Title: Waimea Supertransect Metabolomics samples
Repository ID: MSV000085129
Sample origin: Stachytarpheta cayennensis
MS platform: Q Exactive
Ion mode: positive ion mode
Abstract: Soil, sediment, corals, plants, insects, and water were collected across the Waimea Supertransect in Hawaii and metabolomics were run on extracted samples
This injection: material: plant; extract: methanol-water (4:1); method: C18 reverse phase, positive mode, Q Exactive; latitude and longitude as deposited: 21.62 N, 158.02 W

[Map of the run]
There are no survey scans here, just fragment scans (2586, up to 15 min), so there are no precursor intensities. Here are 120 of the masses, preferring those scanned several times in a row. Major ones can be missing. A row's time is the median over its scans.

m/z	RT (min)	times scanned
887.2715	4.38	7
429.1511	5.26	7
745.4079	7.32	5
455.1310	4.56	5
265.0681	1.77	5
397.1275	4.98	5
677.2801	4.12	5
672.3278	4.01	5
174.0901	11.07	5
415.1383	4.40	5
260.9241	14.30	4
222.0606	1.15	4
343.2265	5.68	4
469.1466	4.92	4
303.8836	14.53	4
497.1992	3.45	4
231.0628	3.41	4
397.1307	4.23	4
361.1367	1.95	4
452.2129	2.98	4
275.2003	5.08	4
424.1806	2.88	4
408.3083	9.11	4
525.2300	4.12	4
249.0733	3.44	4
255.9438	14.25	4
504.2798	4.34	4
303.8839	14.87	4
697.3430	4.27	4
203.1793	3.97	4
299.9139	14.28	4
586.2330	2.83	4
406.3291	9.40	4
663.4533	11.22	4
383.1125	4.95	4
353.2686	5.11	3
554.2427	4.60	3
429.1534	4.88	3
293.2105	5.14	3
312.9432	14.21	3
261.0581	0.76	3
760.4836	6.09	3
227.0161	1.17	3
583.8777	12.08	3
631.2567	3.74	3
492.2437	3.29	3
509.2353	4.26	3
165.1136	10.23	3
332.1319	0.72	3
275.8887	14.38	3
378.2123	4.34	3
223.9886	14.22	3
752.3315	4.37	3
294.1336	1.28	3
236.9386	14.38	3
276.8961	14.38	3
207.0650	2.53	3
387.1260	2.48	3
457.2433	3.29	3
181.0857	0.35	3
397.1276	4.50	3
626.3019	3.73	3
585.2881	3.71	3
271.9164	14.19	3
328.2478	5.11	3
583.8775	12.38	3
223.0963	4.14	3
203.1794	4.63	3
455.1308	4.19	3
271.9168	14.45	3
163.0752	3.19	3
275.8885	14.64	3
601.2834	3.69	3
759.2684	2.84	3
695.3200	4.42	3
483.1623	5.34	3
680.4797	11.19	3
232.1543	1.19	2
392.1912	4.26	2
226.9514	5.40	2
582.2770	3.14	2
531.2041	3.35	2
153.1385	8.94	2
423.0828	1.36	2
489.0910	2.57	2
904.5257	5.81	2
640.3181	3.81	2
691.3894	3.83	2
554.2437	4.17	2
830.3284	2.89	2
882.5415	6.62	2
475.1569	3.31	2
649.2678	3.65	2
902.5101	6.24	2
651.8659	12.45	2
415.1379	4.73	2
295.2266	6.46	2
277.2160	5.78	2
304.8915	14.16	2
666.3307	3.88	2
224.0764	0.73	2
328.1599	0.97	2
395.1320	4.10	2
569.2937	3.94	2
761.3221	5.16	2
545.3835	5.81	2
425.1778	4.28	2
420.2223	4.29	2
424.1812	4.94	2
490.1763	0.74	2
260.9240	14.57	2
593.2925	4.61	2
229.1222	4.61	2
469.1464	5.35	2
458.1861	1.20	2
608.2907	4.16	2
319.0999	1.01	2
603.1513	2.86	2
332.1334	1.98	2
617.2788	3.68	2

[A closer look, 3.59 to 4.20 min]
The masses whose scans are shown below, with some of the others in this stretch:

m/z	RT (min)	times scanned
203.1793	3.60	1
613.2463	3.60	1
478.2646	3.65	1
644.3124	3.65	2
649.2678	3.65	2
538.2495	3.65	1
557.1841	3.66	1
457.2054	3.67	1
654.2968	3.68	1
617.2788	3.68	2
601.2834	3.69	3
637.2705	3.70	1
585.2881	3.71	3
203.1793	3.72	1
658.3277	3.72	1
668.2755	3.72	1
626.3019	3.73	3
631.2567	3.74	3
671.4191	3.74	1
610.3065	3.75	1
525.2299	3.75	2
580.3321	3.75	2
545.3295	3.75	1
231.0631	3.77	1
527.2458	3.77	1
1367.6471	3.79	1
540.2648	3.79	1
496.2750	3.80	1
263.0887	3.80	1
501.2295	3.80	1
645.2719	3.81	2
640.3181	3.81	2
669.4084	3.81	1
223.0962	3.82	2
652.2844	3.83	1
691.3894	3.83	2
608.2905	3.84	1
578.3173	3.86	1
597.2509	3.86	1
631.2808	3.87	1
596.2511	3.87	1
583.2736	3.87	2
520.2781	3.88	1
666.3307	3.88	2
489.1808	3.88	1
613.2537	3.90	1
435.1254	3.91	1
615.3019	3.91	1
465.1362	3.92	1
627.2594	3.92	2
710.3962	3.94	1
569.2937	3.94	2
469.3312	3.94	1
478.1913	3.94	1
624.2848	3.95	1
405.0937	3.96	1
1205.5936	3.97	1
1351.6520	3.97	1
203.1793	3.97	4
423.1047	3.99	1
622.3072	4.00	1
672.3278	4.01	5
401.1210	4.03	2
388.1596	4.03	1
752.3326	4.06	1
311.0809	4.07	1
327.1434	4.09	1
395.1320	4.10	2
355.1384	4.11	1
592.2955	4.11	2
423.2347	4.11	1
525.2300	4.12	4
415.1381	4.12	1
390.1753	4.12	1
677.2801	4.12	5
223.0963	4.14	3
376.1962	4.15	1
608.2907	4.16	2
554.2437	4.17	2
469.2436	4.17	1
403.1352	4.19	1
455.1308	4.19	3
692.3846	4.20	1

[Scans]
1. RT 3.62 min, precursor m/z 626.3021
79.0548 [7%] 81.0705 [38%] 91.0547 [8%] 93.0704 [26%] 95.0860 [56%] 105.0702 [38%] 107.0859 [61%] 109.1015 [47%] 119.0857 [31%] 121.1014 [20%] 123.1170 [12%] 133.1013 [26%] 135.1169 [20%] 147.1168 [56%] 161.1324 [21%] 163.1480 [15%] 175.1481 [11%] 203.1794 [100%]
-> Ion C27H48NO15+, likely [M+NH4]+ of C27H44O15; structure open.
Peaks:
  203.1794 C15H23+
  175.1481 C13H19+
  163.1480 C12H19+
  161.1324 C12H17+
  147.1168 C11H15+
  135.1169 C10H15+
  133.1013 C10H13+
  123.1170 C9H15+
  121.1014 C9H13+
  119.0857 C9H11+
  109.1015 C8H13+
  107.0859 C8H11+
  105.0702 C8H9+
  95.0860 C7H11+
  93.0704 C7H9+
  91.0547 C7H7+
  81.0705 C6H9+
  79.0548 C6H7+

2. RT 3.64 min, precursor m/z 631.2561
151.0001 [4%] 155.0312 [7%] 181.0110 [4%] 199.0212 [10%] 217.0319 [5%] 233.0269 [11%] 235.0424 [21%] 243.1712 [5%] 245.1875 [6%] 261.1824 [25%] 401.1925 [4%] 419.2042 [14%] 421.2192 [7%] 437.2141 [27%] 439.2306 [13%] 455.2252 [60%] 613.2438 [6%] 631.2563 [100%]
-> Appears at about the same time as scan 1, and together they fit one molecule, C27H44O15, as [M+NH4]+ there and [M+Na]+ here. That would make the ion C27H44NaO15+.
Peaks:
  631.2563 C27H44NaO15+ (precursor)
  455.2252 C21H36NaO9+ (C6H8O6 lost)
  439.2306 C21H36NaO8+ (C6H8O7 lost)
  437.2141 C21H34NaO8+ (C6H10O7 lost)
  421.2192 C21H34NaO7+
  419.2042 C21H32NaO7+
  401.1925 C21H30NaO6+
  261.1824 C15H26NaO2+
  245.1875 C15H26NaO+
  243.1712 C15H24NaO+
  235.0424 C6H12NaO8+
  233.0269 C6H10NaO8+
  217.0319 C6H10NaO7+
  199.0212 C6H8NaO6+
  181.0110 C6H6NaO5+
  155.0312 C5H8NaO4+
  151.0001 C5H4NaO4+

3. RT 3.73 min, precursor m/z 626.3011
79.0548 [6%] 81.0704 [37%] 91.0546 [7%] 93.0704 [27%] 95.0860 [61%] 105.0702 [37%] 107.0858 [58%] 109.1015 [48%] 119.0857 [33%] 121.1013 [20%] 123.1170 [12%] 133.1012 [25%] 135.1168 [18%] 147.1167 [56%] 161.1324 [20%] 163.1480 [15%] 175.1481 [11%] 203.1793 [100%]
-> Ion C27H48NO15+, likely [M+NH4]+ of C27H44O15; structure open.
Peaks:
  203.1793 C15H23+
  175.1481 C13H19+
  163.1480 C12H19+
  161.1324 C12H17+
  147.1167 C11H15+
  135.1168 C10H15+
  133.1012 C10H13+
  123.1170 C9H15+
  121.1013 C9H13+
  119.0857 C9H11+
  109.1015 C8H13+
  107.0858 C8H11+
  105.0702 C8H9+
  95.0860 C7H11+
  93.0704 C7H9+
  91.0546 C7H7+
  81.0704 C6H9+
  79.0548 C6H7+

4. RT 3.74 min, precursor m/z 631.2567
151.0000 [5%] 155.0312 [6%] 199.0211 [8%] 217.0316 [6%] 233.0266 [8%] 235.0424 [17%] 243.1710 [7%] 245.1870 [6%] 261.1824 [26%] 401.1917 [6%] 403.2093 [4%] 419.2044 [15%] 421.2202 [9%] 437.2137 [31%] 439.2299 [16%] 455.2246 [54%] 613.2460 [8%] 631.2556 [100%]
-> Comes out with scan 1, and together they fit one molecule, C27H44O15, as [M+NH4]+ there and [M+Na]+ here. That would make the ion C27H44NaO15+.
Peaks:
  631.2556 C27H44NaO15+ (precursor)
  613.2460 C27H42NaO14+ (H2O lost)
  455.2246 C21H36NaO9+ (C6H8O6 lost)
  439.2299 C21H36NaO8+ (C6H8O7 lost)
  437.2137 C21H34NaO8+ (C6H10O7 lost)
  421.2202 C21H34NaO7+
  419.2044 C21H32NaO7+
  403.2093 C21H32NaO6+
  261.1824 C15H26NaO2+
  245.1870 C15H26NaO+
  235.0424 C6H12NaO8+
  233.0266 C6H10NaO8+
  217.0316 C6H10NaO7+
  199.0211 C6H8NaO6+
  155.0312 C5H8NaO4+
  151.0000 C5H4NaO4+

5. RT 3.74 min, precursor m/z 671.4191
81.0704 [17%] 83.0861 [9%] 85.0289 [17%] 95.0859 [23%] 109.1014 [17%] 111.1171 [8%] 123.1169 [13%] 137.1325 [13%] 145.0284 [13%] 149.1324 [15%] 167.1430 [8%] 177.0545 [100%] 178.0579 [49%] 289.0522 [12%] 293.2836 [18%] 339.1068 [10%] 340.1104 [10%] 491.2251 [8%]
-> Ion C32H63O14+, likely [M+H]+ of C32H62O14; structure open. A better scan would help confirm this.
Peaks:
  339.1068 C16H19O8+
  293.2836 C20H37O+
  177.0545 C10H9O3+
  167.1430 C11H19O+
  149.1324 C11H17+
  145.0284 C9H5O2+
  137.1325 C10H17+
  123.1169 C9H15+
  111.1171 C8H15+
  109.1014 C8H13+
  95.0859 C7H11+
  85.0289 C4H5O2+
  83.0861 C6H11+
  81.0704 C6H9+

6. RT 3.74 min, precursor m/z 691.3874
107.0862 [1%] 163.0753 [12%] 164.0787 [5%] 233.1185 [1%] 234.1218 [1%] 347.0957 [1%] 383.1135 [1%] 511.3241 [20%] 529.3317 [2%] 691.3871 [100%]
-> Ion C32H60NaO14+, likely [M+Na]+ of C32H60O14; structure open. Another ion of the same compound would help confirm this.
Peaks:
  691.3871 C32H60NaO14+ (precursor)
  511.3241 C26H48NaO8+ (C6H12O6 lost)
  347.0957 C12H20NaO10+
  163.0753 C10H11O2+
  107.0862 C8H11+

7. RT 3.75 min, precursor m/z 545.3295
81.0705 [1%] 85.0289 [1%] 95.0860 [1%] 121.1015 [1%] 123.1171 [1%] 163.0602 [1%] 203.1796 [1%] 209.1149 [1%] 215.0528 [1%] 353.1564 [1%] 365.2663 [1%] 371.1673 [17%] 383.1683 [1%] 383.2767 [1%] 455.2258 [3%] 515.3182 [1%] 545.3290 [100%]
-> By mass alone: 163.0602 C6H11O5+, 81.0705 C6H9+. Formula: undetermined. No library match.

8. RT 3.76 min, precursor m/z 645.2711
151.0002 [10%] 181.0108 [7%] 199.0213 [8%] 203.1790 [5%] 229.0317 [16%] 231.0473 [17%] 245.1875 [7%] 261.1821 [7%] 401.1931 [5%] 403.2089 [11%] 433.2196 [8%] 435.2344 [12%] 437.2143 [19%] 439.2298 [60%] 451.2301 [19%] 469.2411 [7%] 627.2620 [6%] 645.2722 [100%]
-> Ion C28H46NaO15+, likely [M+Na]+ of C28H46O15; structure open.
Peaks:
  645.2722 C28H46NaO15+ (precursor)
  627.2620 C28H44NaO14+ (H2O lost)
  469.2411 C22H38NaO9+ (C6H8O6 lost)
  451.2301 C22H36NaO8+ (C6H10O7 lost)
  439.2298 C21H36NaO8+
  437.2143 C21H34NaO8+
  435.2344 C22H36NaO7+
  433.2196 C22H34NaO7+
  403.2089 C21H32NaO6+
  401.1931 C21H30NaO6+
  261.1821 C15H26NaO2+
  245.1875 C15H26NaO+
  231.0473 C7H12NaO7+
  229.0317 C7H10NaO7+
  203.1790 C15H23+
  199.0213 C6H8NaO6+
  181.0108 C6H6NaO5+
  151.0002 C5H4NaO4+

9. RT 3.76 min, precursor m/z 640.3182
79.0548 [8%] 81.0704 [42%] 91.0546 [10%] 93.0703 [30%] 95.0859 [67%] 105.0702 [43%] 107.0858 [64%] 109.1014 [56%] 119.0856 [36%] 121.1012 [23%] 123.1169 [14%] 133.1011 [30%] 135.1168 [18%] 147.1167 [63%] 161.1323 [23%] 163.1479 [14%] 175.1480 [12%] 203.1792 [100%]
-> Appears at about the same time as scan 8, and together they fit one molecule, C28H46O15, as [M+Na]+ there and [M+NH4]+ here. The ion is then C28H50NO15+.
Peaks:
  203.1792 C15H23+
  175.1480 C13H19+
  163.1479 C12H19+
  161.1323 C12H17+
  147.1167 C11H15+
  135.1168 C10H15+
  133.1011 C10H13+
  123.1169 C9H15+
  121.1012 C9H13+
  119.0856 C9H11+
  109.1014 C8H13+
  107.0858 C8H11+
  105.0702 C8H9+
  95.0859 C7H11+
  93.0703 C7H9+
  91.0546 C7H7+
  81.0704 C6H9+
  79.0548 C6H7+

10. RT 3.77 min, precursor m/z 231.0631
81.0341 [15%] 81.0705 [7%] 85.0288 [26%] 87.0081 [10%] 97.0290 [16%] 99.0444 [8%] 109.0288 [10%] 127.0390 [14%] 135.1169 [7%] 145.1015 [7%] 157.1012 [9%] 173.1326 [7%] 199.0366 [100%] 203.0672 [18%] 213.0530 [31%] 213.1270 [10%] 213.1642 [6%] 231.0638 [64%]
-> Ion formula probably C11H12NaO4+. A better scan would help confirm this.
Peaks:
  231.0638 C11H12NaO4+ (precursor)
  213.0530 C11H10NaO3+ (H2O lost)
  203.0672 C10H12NaO3+ (CO lost)
  199.0366 C10H8NaO3+ (CH4O lost)
  127.0390 C6H7O3+ (C5H5NaO lost)
  109.0288 C6H5O2+ (C5H7NaO2 lost)
  99.0444 C5H7O2+ (C6H5NaO2 lost)
  97.0290 C5H5O2+ (C6H7NaO2 lost)
  87.0081 C3H3O3+ (C8H9NaO lost)
  85.0288 C4H5O2+ (C7H7NaO2 lost)
  81.0705 C6H9+ (C5H3NaO4 lost)
  81.0341 C5H5O+ (C6H7NaO3 lost)

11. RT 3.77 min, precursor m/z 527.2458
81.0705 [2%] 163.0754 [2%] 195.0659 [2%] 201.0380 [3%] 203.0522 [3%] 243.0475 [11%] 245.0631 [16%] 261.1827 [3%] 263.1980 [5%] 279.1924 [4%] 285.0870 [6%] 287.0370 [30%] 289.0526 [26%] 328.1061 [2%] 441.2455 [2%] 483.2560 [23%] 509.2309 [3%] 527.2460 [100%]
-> Ion C24H40NaO11+, likely [M+Na]+ of C24H40O11; structure open.
Peaks:
  527.2460 C24H40NaO11+ (precursor)
  483.2560 C23H40NaO9+ (CO2 lost)
  441.2455 C21H38NaO8+ (C3H2O3 lost)
  289.0526 C9H14NaO9+
  287.0370 C9H12NaO9+
  279.1924 C15H28NaO3+
  263.1980 C15H28NaO2+
  261.1827 C15H26NaO2+
  245.0631 C8H14NaO7+
  243.0475 C8H12NaO7+
  203.0522 C6H12NaO6+
  201.0380 C6H10NaO6+
  195.0659 C10H11O4+
  163.0754 C10H11O2+
  81.0705 C6H9+

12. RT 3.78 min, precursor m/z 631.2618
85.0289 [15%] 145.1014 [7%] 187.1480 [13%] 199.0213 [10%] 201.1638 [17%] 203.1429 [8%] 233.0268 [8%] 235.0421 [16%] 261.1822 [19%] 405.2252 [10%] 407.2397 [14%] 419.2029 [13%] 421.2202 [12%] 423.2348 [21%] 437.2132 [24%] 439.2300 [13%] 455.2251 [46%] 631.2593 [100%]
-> Appears at about the same time as scan 1, and together they fit one molecule, C27H44O15, as [M+NH4]+ there and [M+Na]+ here. Without that clue: By mass alone: 145.1014 C11H13+, 85.0289 C4H5O2+. Candidate ion formulas, none certain: C33H40N2NaO9+ 0.17. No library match.

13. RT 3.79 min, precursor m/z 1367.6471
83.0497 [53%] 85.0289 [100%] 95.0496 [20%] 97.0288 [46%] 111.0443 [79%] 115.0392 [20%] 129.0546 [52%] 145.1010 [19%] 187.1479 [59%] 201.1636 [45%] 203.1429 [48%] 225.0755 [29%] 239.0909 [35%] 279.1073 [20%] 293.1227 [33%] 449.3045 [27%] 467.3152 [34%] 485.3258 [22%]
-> Ion formula probably C64H103O31+.
Peaks:
  485.3258 C30H45O5+
  467.3152 C30H43O4+
  449.3045 C30H41O3+
  293.1227 C12H21O8+
  279.1073 C11H19O8+
  239.0909 C12H15O5+
  225.0755 C11H13O5+
  203.1429 C14H19O+
  201.1636 C15H21+
  187.1479 C14H19+
  145.1010 C11H13+
  129.0546 C6H9O3+
  115.0392 C5H7O3+
  111.0443 C6H7O2+
  97.0288 C5H5O2+
  95.0496 C6H7O+
  85.0289 C4H5O2+
  83.0497 C5H7O+

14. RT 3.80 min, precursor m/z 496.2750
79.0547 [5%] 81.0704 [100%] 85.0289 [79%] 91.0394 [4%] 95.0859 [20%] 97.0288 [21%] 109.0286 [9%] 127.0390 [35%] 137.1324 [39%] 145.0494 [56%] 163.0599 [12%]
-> [M+NH4]+ of C22H38O11; a weak lead is Jasminoside N, CC(C)=CCCC(C)=CCOC1OC(COC2OC(CO)C(O)C(O)C2O)C(O)C(O)C1O or something close to it. Likely class: Prenol lipids.
Peaks:
  163.0599 C6H11O5+
  145.0494 C6H9O4+
  137.1324 C10H17+
  127.0390 C6H7O3+
  109.0286 C6H5O2+
  97.0288 C5H5O2+
  95.0859 C7H11+
  91.0394 C3H7O3+
  85.0289 C4H5O2+
  81.0704 C6H9+
  79.0547 C6H7+
Candidates for C22H38O11 [M+NH4]+, with the chance of each:
  Jasminoside N, CC(C)=CCCC(C)=CCOC1OC(COC2OC(CO)C(O)C(O)C2O)C(O)C(O)C1O, p=0.12
  C=CC(C)(CCC=C(C)C)OC1OC(CO)C(OC2OC(CO)C(O)C(O)C2O)C(O)C1O, p=0.09
  CC(C)=CCCC(C)=CCOC1OC(CO)C(OC2OC(CO)C(O)C(O)C2O)C(O)C1O, p=0.06
  C=CC(C)(CCC=C(C)C)OC1OC(COC2OC(CO)C(O)C(O)C2O)C(O)C(O)C1O (in silico), p=0.03
  not listed, p=0.70

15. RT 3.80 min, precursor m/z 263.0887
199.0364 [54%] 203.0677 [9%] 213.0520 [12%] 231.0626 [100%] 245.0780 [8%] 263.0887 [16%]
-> Ion formula probably C12H16NaO5+. May be an in-source fragment.
Peaks:
  263.0887 C12H16NaO5+ (precursor)
  245.0780 C12H14NaO4+ (H2O lost)
  231.0626 C11H12NaO4+ (CH4O lost)
  203.0677 C10H12NaO3+ (C2H4O2 lost)

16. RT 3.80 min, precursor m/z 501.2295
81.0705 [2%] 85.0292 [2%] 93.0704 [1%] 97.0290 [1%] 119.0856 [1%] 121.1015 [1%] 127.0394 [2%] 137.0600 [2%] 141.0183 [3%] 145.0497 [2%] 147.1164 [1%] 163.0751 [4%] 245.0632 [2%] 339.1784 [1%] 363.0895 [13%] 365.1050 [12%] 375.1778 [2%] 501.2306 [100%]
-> Elutes with scan 14, and together they fit one molecule, C22H38O11, as [M+NH4]+ there and [M+Na]+ here. That would make the ion C22H38NaO11+.
Peaks:
  501.2306 C22H38NaO11+ (precursor)
  365.1050 C12H22NaO11+ (C10H16 lost)
  363.0895 C12H20NaO11+ (C10H18 lost)
  339.1784 C16H28NaO6+ (C6H10O5 lost)
  245.0632 C8H14NaO7+
  163.0751 C10H11O2+
  147.1164 C11H15+
  145.0497 C6H9O4+
  141.0183 C6H5O4+
  137.0600 C8H9O2+
  127.0394 C6H7O3+
  121.1015 C9H13+
  119.0856 C9H11+
  97.0290 C5H5O2+
  93.0704 C7H9+
  85.0292 C4H5O2+
  81.0705 C6H9+
Candidates for C22H38O11 [M+Na]+, with the chance of each:
  Jasminoside N, CC(C)=CCCC(C)=CCOC1OC(COC2OC(CO)C(O)C(O)C2O)C(O)C(O)C1O, p=0.08
  CC(C)=CCCC(C)=CCOC1OC(CO)C(OC2OC(CO)C(O)C(O)C2O)C(O)C1O, p=0.06
  not listed, p=0.86

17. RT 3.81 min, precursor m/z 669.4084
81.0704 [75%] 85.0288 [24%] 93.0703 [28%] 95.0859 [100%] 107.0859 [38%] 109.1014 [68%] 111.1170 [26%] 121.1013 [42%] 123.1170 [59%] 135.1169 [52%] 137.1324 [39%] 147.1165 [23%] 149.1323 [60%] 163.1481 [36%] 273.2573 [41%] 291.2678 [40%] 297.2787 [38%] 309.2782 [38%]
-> Appears at about the same time as scan 6, and the two masses fit one molecule, C32H60O14, as [M+Na]+ there and [M+H]+ here. So this ion is probably C32H61O14+.
Peaks:
  309.2782 C20H37O2+
  297.2787 C19H37O2+
  291.2678 C20H35O+
  273.2573 C20H33+
  163.1481 C12H19+
  149.1323 C11H17+
  147.1165 C11H15+
  137.1324 C10H17+
  135.1169 C10H15+
  123.1170 C9H15+
  121.1013 C9H13+
  111.1170 C8H15+
  109.1014 C8H13+
  107.0859 C8H11+
  95.0859 C7H11+
  93.0703 C7H9+
  85.0288 C4H5O2+
  81.0704 C6H9+

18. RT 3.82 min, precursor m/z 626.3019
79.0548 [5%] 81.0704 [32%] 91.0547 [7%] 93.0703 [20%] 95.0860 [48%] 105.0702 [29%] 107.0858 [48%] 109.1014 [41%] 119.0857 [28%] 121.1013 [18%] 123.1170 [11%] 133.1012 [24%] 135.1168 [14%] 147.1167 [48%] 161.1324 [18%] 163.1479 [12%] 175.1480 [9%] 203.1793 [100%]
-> Ion C27H48NO15+, likely [M+NH4]+ of C27H44O15; structure open.
Peaks:
  203.1793 C15H23+
  175.1480 C13H19+
  163.1479 C12H19+
  161.1324 C12H17+
  147.1167 C11H15+
  135.1168 C10H15+
  133.1012 C10H13+
  123.1170 C9H15+
  121.1013 C9H13+
  119.0857 C9H11+
  109.1014 C8H13+
  107.0858 C8H11+
  105.0702 C8H9+
  95.0860 C7H11+
  93.0703 C7H9+
  91.0547 C7H7+
  81.0704 C6H9+
  79.0548 C6H7+

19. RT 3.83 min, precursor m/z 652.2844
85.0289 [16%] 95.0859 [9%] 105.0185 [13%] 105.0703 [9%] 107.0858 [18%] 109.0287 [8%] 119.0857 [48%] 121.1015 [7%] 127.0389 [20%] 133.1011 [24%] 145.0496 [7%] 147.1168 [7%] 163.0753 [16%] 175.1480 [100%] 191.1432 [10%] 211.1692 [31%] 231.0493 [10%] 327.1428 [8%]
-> By mass alone: 147.1168 C11H15+, 145.0496 C6H9O4+, 133.1011 C10H13+, 127.0389 C6H7O3+, 121.1015 C9H13+, 119.0857 C9H11+, 109.0287 C6H5O2+, 107.0858 C8H11+, 105.0703 C8H9+, 105.0185 C3H5O4+, 95.0859 C7H11+, 85.0289 C4H5O2+. Formula: undetermined. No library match.

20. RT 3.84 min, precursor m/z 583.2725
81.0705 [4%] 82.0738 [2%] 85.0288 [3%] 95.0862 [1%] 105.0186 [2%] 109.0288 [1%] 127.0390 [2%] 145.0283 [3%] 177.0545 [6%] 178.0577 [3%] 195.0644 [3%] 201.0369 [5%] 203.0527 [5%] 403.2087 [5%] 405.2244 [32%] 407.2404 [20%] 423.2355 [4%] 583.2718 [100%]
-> Ion formula probably C27H44NaO12+. A better scan would help confirm this.
Peaks:
  583.2718 C27H44NaO12+ (precursor)
  423.2355 C21H36NaO7+ (C6H8O5 lost)
  407.2404 C21H36NaO6+ (C6H8O6 lost)
  405.2244 C21H34NaO6+ (C6H10O6 lost)
  403.2087 C21H32NaO6+ (C6H12O6 lost)
  203.0527 C6H12NaO6+
  201.0369 C6H10NaO6+
  195.0644 C10H11O4+
  177.0545 C10H9O3+
  145.0283 C9H5O2+
  127.0390 C6H7O3+
  109.0288 C6H5O2+
  105.0186 C3H5O4+
  95.0862 C7H11+
  85.0288 C4H5O2+
  81.0705 C6H9+

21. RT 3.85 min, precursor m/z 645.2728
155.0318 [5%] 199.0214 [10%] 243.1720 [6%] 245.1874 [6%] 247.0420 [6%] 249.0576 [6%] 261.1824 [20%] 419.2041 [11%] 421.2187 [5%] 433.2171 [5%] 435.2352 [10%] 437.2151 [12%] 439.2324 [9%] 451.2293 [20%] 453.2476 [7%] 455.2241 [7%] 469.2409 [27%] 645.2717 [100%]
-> Ion C28H46NaO15+, likely [M+Na]+ of C28H46O15; structure open.
Peaks:
  645.2717 C28H46NaO15+ (precursor)
  469.2409 C22H38NaO9+ (C6H8O6 lost)
  455.2241 C21H36NaO9+ (C7H10O6 lost)
  451.2293 C22H36NaO8+ (C6H10O7 lost)
  439.2324 C23H35O8+
  437.2151 C21H34NaO8+
  435.2352 C22H36NaO7+
  421.2187 C21H34NaO7+
  419.2041 C21H32NaO7+
  261.1824 C15H26NaO2+
  249.0576 C7H14NaO8+
  247.0420 C7H12NaO8+
  245.1874 C15H26NaO+
  243.1720 C15H24NaO+
  199.0214 C6H8NaO6+
  155.0318 C5H8NaO4+

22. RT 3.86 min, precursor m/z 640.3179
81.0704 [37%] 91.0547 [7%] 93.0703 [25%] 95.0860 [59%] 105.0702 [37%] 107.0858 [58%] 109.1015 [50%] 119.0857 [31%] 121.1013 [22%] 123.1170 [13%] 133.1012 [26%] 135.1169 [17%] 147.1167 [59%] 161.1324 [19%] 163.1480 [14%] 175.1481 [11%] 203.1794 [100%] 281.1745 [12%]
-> Appears at about the same time as scan 8, and the two masses fit one molecule, C28H46O15, as [M+Na]+ there and [M+NH4]+ here. The ion is then C28H50NO15+.
Peaks:
  281.1745 C16H25O4+
  203.1794 C15H23+
  175.1481 C13H19+
  163.1480 C12H19+
  161.1324 C12H17+
  147.1167 C11H15+
  135.1169 C10H15+
  133.1012 C10H13+
  123.1170 C9H15+
  121.1013 C9H13+
  119.0857 C9H11+
  109.1015 C8H13+
  107.0858 C8H11+
  105.0702 C8H9+
  95.0860 C7H11+
  93.0703 C7H9+
  91.0547 C7H7+
  81.0704 C6H9+

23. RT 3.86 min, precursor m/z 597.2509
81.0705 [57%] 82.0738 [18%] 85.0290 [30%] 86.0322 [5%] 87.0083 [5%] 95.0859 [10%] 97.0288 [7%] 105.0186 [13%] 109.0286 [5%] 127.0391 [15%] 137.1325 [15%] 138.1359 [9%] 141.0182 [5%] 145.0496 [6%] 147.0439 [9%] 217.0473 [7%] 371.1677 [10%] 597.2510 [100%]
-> By mass alone: 145.0496 C6H9O4+, 137.1325 C10H17+, 127.0391 C6H7O3+, 109.0286 C6H5O2+, 105.0186 C3H5O4+, 97.0288 C5H5O2+, 95.0859 C7H11+, 87.0083 C3H3O3+, 85.0290 C4H5O2+, 81.0705 C6H9+. Formula: undetermined. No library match.

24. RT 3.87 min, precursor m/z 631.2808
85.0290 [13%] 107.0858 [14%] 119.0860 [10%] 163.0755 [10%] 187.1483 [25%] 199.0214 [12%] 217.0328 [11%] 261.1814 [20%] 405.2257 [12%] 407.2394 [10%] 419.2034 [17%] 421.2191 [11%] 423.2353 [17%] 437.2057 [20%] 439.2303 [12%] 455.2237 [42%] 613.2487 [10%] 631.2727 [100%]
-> By mass alone: 119.0860 C9H11+, 107.0858 C8H11+, 85.0290 C4H5O2+. Formula: undetermined. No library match.

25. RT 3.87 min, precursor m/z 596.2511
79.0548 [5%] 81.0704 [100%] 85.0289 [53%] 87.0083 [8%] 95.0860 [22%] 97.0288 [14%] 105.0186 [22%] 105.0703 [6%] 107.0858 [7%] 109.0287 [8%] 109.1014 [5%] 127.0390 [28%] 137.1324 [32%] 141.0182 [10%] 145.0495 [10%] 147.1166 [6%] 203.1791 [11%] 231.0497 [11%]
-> Ion C25H42NO15+, likely [M+NH4]+ of C25H38O15; structure open.
Peaks:
  231.0497 C9H11O7+
  203.1791 C15H23+
  147.1166 C11H15+
  145.0495 C6H9O4+
  141.0182 C6H5O4+
  137.1324 C10H17+
  127.0390 C6H7O3+
  109.1014 C8H13+
  109.0287 C6H5O2+
  107.0858 C8H11+
  105.0703 C8H9+
  105.0186 C3H5O4+
  97.0288 C5H5O2+
  95.0860 C7H11+
  87.0083 C3H3O3+
  85.0289 C4H5O2+
  81.0704 C6H9+
  79.0548 C6H7+

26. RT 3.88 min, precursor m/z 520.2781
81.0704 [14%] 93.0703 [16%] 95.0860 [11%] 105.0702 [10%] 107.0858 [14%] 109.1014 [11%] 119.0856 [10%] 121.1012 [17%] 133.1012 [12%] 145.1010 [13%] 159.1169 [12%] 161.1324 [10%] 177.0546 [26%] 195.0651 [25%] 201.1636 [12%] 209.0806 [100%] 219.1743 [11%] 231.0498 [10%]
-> By mass alone: 161.1324 C12H17+, 159.1169 C12H15+, 145.1010 C11H13+, 133.1012 C10H13+, 121.1012 C9H13+, 119.0856 C9H11+, 109.1014 C8H13+, 107.0858 C8H11+, 105.0702 C8H9+, 95.0860 C7H11+, 93.0703 C7H9+, 81.0704 C6H9+. Candidate ion formulas, none certain: C23H43N3O8P+ 0.39. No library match.

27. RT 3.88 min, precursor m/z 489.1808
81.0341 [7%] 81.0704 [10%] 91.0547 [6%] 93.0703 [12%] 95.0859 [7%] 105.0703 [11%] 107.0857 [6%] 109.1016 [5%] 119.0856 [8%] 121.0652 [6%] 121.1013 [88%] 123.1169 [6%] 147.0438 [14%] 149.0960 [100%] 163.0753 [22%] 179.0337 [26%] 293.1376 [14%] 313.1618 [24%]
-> C18H33O15+ fits the precursor's mass; [M+H]+ of C18H32O15. Structure not assigned.
Peaks:
  293.1376 C16H21O5+
  179.0337 C9H7O4+
  163.0753 C10H11O2+
  149.0960 C10H13O+
  147.0438 C9H7O2+
  123.1169 C9H15+
  121.1013 C9H13+
  121.0652 C8H9O+
  119.0856 C9H11+
  109.1016 C8H13+
  107.0857 C8H11+
  105.0703 C8H9+
  95.0859 C7H11+
  93.0703 C7H9+
  91.0547 C7H7+
  81.0704 C6H9+
  81.0341 C5H5O+

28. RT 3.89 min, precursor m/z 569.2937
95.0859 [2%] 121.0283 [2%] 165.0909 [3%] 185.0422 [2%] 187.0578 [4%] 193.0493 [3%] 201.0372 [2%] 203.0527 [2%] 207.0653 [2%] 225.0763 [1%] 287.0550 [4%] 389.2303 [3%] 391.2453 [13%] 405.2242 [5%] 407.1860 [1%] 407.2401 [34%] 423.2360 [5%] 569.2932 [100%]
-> Ion C27H46NaO11+, likely [M+Na]+ of C27H46O11; structure open.
Peaks:
  569.2932 C27H46NaO11+ (precursor)
  423.2360 C21H36NaO7+ (C6H10O4 lost)
  407.2401 C21H36NaO6+ (C6H10O5 lost)
  405.2242 C21H34NaO6+ (C6H12O5 lost)
  391.2453 C21H36NaO5+ (C6H10O6 lost)
  389.2303 C21H34NaO5+ (C6H12O6 lost)
  287.0550 C15H11O6+
  225.0763 C11H13O5+
  207.0653 C11H11O4+
  203.0527 C6H12NaO6+
  201.0372 C6H10NaO6+
  193.0493 C10H9O4+
  187.0578 C6H12NaO5+
  185.0422 C6H10NaO5+
  165.0909 C10H13O2+
  121.0283 C7H5O2+
  95.0859 C7H11+

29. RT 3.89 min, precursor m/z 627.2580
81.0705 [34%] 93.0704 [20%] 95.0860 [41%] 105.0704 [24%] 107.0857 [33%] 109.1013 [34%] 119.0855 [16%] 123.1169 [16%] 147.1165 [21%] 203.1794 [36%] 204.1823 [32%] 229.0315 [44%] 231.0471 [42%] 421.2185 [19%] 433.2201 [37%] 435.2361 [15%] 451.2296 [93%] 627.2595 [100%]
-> By mass alone: 147.1165 C11H15+, 123.1169 C9H15+, 119.0855 C9H11+, 109.1013 C8H13+, 107.0857 C8H11+, 105.0704 C8H9+, 95.0860 C7H11+, 93.0704 C7H9+, 81.0705 C6H9+. Candidate ion formulas, none certain: C23H44N2NaO16+ 0.08. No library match.

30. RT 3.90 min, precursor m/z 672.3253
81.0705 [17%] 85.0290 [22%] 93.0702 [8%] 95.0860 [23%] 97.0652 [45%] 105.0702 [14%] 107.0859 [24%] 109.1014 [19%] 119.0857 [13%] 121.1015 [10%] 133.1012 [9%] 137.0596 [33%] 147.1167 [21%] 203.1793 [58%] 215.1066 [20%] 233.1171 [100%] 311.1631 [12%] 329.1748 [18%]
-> By mass alone: 147.1167 C11H15+, 133.1012 C10H13+, 121.1015 C9H13+, 119.0857 C9H11+, 109.1014 C8H13+, 107.0859 C8H11+, 105.0702 C8H9+, 97.0652 C6H9O+, 95.0860 C7H11+, 93.0702 C7H9+, 85.0290 C4H5O2+, 81.0705 C6H9+. Formula: undetermined. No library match.

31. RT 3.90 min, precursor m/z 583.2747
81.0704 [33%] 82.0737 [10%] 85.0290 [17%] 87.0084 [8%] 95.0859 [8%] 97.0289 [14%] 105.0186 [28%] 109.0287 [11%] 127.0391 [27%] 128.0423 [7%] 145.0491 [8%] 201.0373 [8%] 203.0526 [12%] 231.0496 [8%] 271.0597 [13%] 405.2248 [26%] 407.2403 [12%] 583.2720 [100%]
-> Ion formula probably C27H44NaO12+.
Peaks:
  583.2720 C27H44NaO12+ (precursor)
  407.2403 C21H36NaO6+ (C6H8O6 lost)
  405.2248 C21H34NaO6+ (C6H10O6 lost)
  271.0597 C15H11O5+
  231.0496 C9H11O7+
  203.0526 C6H12NaO6+
  201.0373 C6H10NaO6+
  145.0491 C6H9O4+
  127.0391 C6H7O3+
  109.0287 C6H5O2+
  105.0186 C3H5O4+
  97.0289 C5H5O2+
  95.0859 C7H11+
  87.0084 C3H3O3+
  85.0290 C4H5O2+
  81.0704 C6H9+

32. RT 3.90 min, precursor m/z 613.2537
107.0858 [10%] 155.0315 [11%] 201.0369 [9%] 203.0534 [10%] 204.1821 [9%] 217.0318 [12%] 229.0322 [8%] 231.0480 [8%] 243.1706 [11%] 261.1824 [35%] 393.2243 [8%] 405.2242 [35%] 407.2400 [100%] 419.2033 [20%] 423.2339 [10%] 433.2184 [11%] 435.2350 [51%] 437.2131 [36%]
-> By mass alone: 107.0858 C8H11+. Formula: undetermined. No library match.

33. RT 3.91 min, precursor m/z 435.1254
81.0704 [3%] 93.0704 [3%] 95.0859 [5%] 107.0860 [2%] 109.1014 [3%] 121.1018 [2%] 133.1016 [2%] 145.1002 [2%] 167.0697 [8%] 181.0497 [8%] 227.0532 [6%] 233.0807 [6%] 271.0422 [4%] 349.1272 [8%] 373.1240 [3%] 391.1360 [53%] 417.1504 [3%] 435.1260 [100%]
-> Ion C19H24NaO10+, likely [M+Na]+ of C19H24O10; structure open. A better scan would help confirm this.
Peaks:
  435.1260 C19H24NaO10+ (precursor)
  391.1360 C18H24NaO8+ (CO2 lost)
  349.1272 C16H22NaO7+ (C3H2O3 lost)
  271.0422 C9H12NaO8+ (C10H12O2 lost)
  233.0807 C13H13O4+
  227.0532 C8H12NaO6+
  181.0497 C9H9O4+
  167.0697 C9H11O3+
  133.1016 C10H13+
  121.1018 C9H13+
  109.1014 C8H13+
  107.0860 C8H11+
  95.0859 C7H11+
  93.0704 C7H9+
  81.0704 C6H9+
Candidates for C19H24O10 [M+Na]+, with the chance of each:
  C=CCc1ccc(OC2OC(COC(=O)CC(=O)O)C(O)C(O)C2O)c(OC)c1, p=0.36
  not listed, p=0.64

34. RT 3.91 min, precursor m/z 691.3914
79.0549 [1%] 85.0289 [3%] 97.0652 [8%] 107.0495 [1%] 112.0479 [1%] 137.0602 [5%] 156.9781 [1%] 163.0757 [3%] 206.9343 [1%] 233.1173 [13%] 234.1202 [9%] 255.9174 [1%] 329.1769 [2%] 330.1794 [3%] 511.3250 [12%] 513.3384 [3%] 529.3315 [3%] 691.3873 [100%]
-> By mass alone: 137.0602 C8H9O2+, 107.0495 C7H7O+, 97.0652 C6H9O+, 85.0289 C4H5O2+. Formula: undetermined. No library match.

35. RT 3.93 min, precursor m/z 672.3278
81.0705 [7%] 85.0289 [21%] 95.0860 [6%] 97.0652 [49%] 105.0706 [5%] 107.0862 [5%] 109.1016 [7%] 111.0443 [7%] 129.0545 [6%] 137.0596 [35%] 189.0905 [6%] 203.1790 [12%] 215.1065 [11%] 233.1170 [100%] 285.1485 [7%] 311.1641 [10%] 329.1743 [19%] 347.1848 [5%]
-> By mass alone: 129.0545 C6H9O3+, 111.0443 C6H7O2+, 109.1016 C8H13+, 97.0652 C6H9O+, 95.0860 C7H11+, 85.0289 C4H5O2+, 81.0705 C6H9+. Candidate ion formulas, none certain: C25H54NO19+ 0.37. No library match.

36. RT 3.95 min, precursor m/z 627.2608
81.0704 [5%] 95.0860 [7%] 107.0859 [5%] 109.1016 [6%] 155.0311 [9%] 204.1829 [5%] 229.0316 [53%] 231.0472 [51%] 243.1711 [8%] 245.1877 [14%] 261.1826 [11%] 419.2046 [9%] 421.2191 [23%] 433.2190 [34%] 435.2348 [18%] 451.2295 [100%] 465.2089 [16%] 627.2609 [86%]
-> Ion formula probably C28H44NaO14+. Another ion of the same compound would help confirm this.
Peaks:
  627.2609 C28H44NaO14+ (precursor)
  465.2089 C22H34NaO9+ (C6H10O5 lost)
  451.2295 C22H36NaO8+ (C6H8O6 lost)
  435.2348 C22H36NaO7+ (C6H8O7 lost)
  433.2190 C22H34NaO7+ (C6H10O7 lost)
  421.2191 C21H34NaO7+
  419.2046 C21H32NaO7+
  261.1826 C15H26NaO2+
  245.1877 C15H26NaO+
  231.0472 C7H12NaO7+
  229.0316 C7H10NaO7+
  155.0311 C5H8NaO4+
  109.1016 C8H13+
  107.0859 C8H11+
  95.0860 C7H11+
  81.0704 C6H9+

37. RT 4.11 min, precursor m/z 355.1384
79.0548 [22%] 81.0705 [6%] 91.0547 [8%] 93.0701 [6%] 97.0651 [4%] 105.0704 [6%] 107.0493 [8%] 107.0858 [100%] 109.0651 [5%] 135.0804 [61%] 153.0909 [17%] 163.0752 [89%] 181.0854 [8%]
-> Ion C17H23O8+, likely [M+H]+ of C17H22O8; structure open. Likely class: Prenol lipids.
Peaks:
  181.0854 C10H13O3+ (C7H10O5 lost)
  163.0752 C10H11O2+ (C7H12O6 lost)
  153.0909 C9H13O2+
  135.0804 C9H11O+
  109.0651 C7H9O+
  107.0858 C8H11+
  107.0493 C7H7O+
  105.0704 C8H9+
  97.0651 C6H9O+
  93.0701 C7H9+
  91.0547 C7H7+
  81.0705 C6H9+
  79.0548 C6H7+

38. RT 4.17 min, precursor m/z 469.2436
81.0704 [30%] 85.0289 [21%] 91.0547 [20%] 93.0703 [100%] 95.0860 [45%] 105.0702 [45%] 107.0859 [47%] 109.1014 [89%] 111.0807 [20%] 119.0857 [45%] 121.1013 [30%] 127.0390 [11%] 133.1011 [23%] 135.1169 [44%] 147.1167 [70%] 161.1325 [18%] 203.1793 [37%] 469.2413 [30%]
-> Ion formula C24H37O9+; adduct and structure open.
Peaks:
  469.2413 C24H37O9+ (precursor)
  203.1793 C15H23+
  161.1325 C12H17+
  147.1167 C11H15+
  135.1169 C10H15+
  133.1011 C10H13+
  127.0390 C6H7O3+
  121.1013 C9H13+
  119.0857 C9H11+
  111.0807 C7H11O+
  109.1014 C8H13+
  107.0859 C8H11+
  105.0702 C8H9+
  95.0860 C7H11+
  93.0703 C7H9+
  91.0547 C7H7+
  85.0289 C4H5O2+
  81.0704 C6H9+

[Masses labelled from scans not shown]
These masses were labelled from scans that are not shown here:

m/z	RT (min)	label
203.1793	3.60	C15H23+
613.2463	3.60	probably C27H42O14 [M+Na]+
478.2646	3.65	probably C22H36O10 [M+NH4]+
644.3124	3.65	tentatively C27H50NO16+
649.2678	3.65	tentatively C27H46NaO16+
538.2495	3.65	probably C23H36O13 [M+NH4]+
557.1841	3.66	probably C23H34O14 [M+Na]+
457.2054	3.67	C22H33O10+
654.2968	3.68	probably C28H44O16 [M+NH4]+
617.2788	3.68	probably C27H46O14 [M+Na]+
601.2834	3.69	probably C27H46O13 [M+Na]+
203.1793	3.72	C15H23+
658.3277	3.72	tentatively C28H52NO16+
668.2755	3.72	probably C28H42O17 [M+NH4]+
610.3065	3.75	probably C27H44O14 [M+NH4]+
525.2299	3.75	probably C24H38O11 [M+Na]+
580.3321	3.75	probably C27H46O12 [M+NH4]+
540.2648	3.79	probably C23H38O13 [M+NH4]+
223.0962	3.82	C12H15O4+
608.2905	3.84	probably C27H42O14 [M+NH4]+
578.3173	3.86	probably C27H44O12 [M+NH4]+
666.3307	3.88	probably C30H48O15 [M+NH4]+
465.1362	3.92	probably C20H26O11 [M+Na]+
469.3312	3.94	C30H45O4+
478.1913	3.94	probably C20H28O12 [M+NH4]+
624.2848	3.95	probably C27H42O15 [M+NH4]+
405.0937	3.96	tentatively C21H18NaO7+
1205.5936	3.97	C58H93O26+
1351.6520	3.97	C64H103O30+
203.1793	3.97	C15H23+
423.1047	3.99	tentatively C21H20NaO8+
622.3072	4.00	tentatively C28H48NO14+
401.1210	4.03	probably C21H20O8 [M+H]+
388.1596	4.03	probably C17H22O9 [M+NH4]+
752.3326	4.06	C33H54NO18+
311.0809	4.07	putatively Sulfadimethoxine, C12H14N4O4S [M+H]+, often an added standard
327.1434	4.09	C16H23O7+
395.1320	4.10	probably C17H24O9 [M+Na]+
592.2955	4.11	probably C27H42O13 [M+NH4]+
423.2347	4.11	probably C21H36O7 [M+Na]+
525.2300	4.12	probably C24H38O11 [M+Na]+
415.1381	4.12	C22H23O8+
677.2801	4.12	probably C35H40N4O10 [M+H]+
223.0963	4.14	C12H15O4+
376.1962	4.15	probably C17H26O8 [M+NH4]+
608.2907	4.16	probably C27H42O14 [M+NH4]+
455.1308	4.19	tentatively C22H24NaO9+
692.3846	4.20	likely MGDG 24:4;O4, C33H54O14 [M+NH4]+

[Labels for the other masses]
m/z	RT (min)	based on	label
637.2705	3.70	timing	probably [M+H]+ of the molecule that gives 654.2968 (C28H44O16)
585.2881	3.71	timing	probably [M+Na]+ of the molecule that gives 580.3321 (C27H46O12)
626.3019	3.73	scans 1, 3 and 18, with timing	probably [M+NH4]+ of the molecule that gives 631.2567 (C27H44O15)
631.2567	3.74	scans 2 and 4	probably C27H44O15 [M+Na]+
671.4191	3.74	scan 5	probably C32H62O14 [M+H]+
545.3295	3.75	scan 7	not assigned
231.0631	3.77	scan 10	tentatively C11H12NaO4+
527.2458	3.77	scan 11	probably C24H40O11 [M+Na]+
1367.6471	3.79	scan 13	tentatively C64H103O31+
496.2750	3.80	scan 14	tentatively Jasminoside N or an isomer, C22H38O11 [M+NH4]+
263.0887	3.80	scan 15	tentatively C12H16NaO5+
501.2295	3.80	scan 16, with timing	probably [M+Na]+ of the molecule that gives 496.2750 (tentatively Jasminoside N or an isomer)
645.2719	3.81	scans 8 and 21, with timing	probably [M+Na]+ of the molecule that gives 640.3181 (C28H46O15)
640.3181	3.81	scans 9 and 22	probably C28H46O15 [M+NH4]+
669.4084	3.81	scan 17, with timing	probably [M+H]+ of the molecule that gives 691.3894 (C32H60O14)
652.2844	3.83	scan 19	not assigned
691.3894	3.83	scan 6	probably C32H60O14 [M+Na]+
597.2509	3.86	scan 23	not assigned
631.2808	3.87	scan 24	not assigned
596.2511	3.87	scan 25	probably C25H38O15 [M+NH4]+
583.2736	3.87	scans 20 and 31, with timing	probably [M+Na]+ of the molecule that gives 578.3173 (C27H44O12)
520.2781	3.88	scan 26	not assigned
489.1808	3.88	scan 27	probably C18H32O15 [M+H]+
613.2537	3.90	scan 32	not assigned
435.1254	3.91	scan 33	probably C19H24O10 [M+Na]+
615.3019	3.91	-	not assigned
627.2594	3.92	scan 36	tentatively C28H44NaO14+
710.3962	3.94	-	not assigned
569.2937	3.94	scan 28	probably C27H46O11 [M+Na]+
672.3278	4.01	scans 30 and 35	not assigned
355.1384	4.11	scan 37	probably C17H22O8 [M+H]+
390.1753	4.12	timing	probably [M+NH4]+ of the molecule that gives 395.1320 (C17H24O9)
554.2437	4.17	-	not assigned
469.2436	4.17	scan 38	C24H37O9+
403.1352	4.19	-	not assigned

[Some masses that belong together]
- At 3.68 min, 2 masses probably come from one molecule, C28H44O16: 654.2968 [M+NH4]+ and 637.2705 [M+H]+.
- At 3.74 min, 2 masses probably come from one molecule, C27H44O15: 631.2567 [M+Na]+ and 626.3019 [M+NH4]+.
- At 3.75 min, 2 masses probably come from one molecule, C27H46O12: 580.3321 [M+NH4]+ and 585.2881 [M+Na]+.
- At 3.80 min, 2 masses probably come from one molecule, tentatively Jasminoside N or an isomer (C22H38O11): 496.2750 [M+NH4]+ and 501.2295 [M+Na]+.
- At 3.81 min, 2 masses probably come from one molecule, C28H46O15: 640.3181 [M+NH4]+ and 645.2719 [M+Na]+.
- At 3.83 min, 2 masses probably come from one molecule, C32H60O14: 691.3894 [M+Na]+ and 669.4084 [M+H]+.
- At 3.86 min, 2 masses probably come from one molecule, C27H44O12: 578.3173 [M+NH4]+ and 583.2736 [M+Na]+.
- At 4.10 min, 2 masses probably come from one molecule, C17H24O9: 395.1320 [M+Na]+ and 390.1753 [M+NH4]+.